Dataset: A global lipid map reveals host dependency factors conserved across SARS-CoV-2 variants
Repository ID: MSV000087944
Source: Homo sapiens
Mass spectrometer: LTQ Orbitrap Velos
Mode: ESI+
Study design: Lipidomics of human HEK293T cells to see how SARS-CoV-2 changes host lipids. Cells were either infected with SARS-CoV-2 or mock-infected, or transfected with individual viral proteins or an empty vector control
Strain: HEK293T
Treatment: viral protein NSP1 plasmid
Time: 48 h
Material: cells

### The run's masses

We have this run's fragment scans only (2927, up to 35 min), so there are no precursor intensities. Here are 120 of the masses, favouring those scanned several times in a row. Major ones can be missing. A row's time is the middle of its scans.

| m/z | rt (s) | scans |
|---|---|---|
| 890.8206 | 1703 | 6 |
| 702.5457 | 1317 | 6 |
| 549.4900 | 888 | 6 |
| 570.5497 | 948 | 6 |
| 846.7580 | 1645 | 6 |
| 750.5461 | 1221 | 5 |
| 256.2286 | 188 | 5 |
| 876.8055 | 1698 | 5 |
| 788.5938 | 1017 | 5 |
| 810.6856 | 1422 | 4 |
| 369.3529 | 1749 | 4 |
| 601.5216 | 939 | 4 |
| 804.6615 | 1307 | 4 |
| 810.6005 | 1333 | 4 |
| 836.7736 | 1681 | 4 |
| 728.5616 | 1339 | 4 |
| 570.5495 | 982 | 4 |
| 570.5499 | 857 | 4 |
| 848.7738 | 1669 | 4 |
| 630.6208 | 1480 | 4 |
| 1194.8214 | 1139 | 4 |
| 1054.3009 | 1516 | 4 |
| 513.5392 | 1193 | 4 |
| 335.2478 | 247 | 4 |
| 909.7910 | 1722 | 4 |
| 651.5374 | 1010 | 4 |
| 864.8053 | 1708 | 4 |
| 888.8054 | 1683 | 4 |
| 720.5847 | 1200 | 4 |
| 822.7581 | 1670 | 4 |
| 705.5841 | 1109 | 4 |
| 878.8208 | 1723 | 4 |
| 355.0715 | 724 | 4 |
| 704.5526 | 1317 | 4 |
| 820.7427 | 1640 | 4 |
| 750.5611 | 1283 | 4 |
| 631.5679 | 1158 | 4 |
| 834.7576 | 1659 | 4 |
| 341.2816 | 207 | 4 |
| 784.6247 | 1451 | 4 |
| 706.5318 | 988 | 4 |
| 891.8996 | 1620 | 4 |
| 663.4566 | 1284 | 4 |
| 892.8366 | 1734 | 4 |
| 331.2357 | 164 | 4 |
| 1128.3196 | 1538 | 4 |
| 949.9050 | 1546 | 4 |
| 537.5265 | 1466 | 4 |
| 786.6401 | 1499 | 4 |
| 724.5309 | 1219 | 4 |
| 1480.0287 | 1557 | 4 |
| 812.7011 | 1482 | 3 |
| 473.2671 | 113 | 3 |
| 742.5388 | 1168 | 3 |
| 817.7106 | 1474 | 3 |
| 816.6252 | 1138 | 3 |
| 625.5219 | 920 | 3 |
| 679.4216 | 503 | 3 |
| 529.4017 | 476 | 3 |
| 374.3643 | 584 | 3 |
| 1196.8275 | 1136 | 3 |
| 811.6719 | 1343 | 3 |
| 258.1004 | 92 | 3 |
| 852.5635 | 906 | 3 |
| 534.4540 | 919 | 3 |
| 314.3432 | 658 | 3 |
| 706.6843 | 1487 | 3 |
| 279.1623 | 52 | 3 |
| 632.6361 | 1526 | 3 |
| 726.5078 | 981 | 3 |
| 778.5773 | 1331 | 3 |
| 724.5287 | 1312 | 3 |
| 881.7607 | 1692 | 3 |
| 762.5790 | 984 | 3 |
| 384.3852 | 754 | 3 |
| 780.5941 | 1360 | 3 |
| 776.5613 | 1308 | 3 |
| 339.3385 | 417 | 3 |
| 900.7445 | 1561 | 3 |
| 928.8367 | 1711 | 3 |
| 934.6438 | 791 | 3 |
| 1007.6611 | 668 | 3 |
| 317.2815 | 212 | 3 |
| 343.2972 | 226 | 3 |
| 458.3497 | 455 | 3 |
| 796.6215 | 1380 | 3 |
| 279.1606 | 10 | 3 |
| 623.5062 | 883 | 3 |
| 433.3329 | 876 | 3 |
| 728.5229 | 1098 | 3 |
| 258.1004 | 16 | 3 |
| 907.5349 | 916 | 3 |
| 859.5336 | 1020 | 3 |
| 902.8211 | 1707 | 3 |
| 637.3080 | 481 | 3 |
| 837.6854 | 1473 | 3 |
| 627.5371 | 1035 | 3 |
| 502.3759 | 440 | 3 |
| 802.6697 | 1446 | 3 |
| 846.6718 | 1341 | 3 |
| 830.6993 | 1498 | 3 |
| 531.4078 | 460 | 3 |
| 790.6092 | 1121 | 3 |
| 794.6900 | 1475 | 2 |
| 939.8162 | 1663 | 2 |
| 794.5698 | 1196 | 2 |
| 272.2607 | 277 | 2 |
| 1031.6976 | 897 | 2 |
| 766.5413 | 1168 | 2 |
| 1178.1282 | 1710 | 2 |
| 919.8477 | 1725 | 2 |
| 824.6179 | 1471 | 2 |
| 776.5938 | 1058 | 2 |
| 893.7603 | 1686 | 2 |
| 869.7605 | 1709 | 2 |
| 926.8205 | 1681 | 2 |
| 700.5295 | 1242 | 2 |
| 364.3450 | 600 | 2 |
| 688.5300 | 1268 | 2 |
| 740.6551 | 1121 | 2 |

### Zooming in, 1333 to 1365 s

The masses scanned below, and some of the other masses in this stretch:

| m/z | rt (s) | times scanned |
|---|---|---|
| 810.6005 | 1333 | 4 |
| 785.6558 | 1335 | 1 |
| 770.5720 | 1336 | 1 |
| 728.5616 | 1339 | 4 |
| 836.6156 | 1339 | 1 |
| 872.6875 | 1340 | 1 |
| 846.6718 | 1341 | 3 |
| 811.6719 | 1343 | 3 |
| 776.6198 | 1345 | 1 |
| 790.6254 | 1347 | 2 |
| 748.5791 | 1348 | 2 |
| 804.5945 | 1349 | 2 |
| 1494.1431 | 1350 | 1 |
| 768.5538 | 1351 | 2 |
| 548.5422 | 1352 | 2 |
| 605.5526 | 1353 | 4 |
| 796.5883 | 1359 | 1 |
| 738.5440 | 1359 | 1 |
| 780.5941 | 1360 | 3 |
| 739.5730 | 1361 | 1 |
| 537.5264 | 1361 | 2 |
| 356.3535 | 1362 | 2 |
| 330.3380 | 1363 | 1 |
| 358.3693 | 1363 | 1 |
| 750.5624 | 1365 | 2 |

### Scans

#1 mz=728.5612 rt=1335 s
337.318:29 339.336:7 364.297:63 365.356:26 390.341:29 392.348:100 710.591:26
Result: Best ion formula, uncertain: C41H79NO7P+. This scan alone may not settle the call. Much of the strong signal is not assigned to this ion.

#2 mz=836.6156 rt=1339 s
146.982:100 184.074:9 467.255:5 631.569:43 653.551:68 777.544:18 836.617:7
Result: C46H88NNaO8P+; most likely C46H88NO8P as [M+Na]+. No structure assigned. This scan alone may not settle the call. Estimated probability 0.82.
Peaks: m/z 146.982 C2H5NaO4P+; m/z 467.255 C23H41NaO6P+; m/z 777.544 C43H79NaO8P+ (C3H9N lost); m/z 836.617 C46H88NNaO8P+ precursor

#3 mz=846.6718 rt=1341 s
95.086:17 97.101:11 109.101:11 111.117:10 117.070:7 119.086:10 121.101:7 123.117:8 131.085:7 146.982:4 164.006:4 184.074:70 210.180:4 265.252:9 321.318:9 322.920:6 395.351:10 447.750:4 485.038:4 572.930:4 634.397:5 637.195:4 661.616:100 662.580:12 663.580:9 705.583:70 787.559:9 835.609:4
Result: Fragments with one fitting formula: 123.117 C9H15+, 119.086 C9H11+, 117.070 C9H9+, 111.117 C8H15+, 109.101 C8H13+, 97.101 C7H13+, 95.086 C7H11+.

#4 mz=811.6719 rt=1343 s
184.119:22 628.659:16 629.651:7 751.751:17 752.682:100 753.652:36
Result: Ion formula C47H92N2O6P+; adduct and structure open. This scan alone may not settle the call.

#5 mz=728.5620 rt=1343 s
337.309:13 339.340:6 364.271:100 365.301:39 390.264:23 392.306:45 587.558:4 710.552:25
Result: Ion formula C41H79NO7P+; adduct and structure open.

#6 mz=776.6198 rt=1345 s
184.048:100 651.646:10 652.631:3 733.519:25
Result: Ion formula C43H87NO8P+; adduct and structure open. This scan alone may not settle the call.

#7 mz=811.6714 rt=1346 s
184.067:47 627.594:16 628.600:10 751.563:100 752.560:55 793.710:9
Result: Best ion formula, uncertain: C47H92N2O6P+. This scan alone may not settle the call. Much of the strong signal is not assigned to this ion.

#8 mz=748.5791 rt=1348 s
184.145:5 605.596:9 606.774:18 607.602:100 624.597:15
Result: Best ion formula, uncertain: C41H81NO8P+. The selected precursor is its M+2 isotope peak.

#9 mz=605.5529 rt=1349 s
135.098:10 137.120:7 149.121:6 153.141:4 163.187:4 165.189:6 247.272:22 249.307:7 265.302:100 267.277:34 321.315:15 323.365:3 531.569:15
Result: Best ion formula, uncertain: C39H73O4+. This scan alone may not settle the call. Much of the strong signal is not assigned to this ion.

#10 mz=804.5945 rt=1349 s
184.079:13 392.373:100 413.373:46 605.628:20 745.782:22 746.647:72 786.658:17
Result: Best ion formula, uncertain: C47H83NO7P+. This scan alone may not settle the call. Much of the strong signal is not assigned to this ion.

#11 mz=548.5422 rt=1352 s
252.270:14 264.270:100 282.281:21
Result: Likely the lipid Cer 36:1;O2 (C36H71NO3, [M+H-H2O]+). Estimated probability 0.74.
Peaks: m/z 252.270 C17H34N+; m/z 264.270 C18H34N+; m/z 282.281 C18H36NO+

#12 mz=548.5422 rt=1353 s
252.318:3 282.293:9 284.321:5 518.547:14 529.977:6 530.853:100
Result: Ion formula C36H70NO2+; adduct and structure open. This scan alone may not settle the call. Much of the strong signal is not assigned to this ion.

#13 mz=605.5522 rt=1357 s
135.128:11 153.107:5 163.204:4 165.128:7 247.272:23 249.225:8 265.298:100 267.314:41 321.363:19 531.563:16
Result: Best ion formula, uncertain: C39H73O4+. This scan alone may not settle the call. Much of the strong signal is not assigned to this ion.

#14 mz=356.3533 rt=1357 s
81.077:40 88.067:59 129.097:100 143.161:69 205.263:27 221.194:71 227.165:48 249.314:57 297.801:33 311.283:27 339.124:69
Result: Best ion formula, uncertain: C22H46NO2+. Much of the strong signal is not assigned to this ion.

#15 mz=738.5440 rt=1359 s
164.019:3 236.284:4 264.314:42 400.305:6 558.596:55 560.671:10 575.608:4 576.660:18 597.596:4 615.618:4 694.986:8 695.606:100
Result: Ion formula C40H78NNaO7P+; adduct and structure open. This scan alone may not settle the call. Much of the strong signal is not assigned to this ion.

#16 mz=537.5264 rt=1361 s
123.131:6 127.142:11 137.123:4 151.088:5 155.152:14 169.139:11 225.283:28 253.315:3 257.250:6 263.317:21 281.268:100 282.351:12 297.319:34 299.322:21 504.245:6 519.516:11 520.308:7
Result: Precursor loses H2O to 519.516. Fragments with one fitting formula: 151.088 C8H11N2O+.

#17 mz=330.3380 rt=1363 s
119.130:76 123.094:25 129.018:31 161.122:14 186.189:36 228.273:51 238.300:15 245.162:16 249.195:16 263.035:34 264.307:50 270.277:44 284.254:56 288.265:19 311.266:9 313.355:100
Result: Best ion formula, uncertain: C20H44NO2+. Much of the strong signal is not assigned to this ion.

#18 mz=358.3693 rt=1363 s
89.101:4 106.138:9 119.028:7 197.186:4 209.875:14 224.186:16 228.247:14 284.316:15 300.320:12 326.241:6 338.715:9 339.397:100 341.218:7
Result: Best ion formula, uncertain: C22H48NO2+. Much of the strong signal is not assigned to this ion.

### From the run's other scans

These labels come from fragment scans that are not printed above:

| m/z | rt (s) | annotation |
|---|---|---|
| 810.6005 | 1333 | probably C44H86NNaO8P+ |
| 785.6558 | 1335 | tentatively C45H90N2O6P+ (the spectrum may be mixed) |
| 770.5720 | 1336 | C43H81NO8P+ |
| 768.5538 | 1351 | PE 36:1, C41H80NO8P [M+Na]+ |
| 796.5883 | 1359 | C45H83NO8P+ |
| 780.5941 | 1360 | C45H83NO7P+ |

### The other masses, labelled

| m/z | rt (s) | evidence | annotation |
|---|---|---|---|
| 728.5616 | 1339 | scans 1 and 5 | tentatively C41H79NO7P+ (the spectrum may be mixed) |
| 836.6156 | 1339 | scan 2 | probably C46H88NO8P [M+Na]+ |
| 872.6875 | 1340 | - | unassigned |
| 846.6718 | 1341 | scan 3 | unassigned |
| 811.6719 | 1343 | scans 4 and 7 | probably C47H92N2O6P+ |
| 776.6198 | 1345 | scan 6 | probably C43H87NO8P+ |
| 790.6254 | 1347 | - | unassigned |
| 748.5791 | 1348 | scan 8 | perhaps an isotope peak of C41H81NO8P+ |
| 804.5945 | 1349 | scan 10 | tentatively C47H83NO7P+ (the spectrum may be mixed) |
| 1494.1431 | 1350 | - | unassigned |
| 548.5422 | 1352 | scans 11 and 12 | likely Cer 36:1;O2, C36H71NO3 [M+H-H2O]+ |
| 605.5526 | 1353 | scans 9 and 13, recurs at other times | tentatively C39H73O4+ (the spectrum may be mixed) (perhaps background, or a peak's tail) |
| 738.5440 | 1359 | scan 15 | probably C40H78NNaO7P+ (the spectrum may be mixed) |
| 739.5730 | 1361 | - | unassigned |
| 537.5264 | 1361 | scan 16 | unassigned |
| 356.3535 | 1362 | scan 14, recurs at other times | tentatively C22H46NO2+ (the spectrum may be mixed) (perhaps background, or a peak's tail) |
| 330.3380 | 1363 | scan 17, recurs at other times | tentatively C20H44NO2+ (the spectrum may be mixed) (perhaps background, or a peak's tail) |
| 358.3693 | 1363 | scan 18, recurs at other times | tentatively C22H48NO2+ (the spectrum may be mixed) (perhaps background, or a peak's tail) |
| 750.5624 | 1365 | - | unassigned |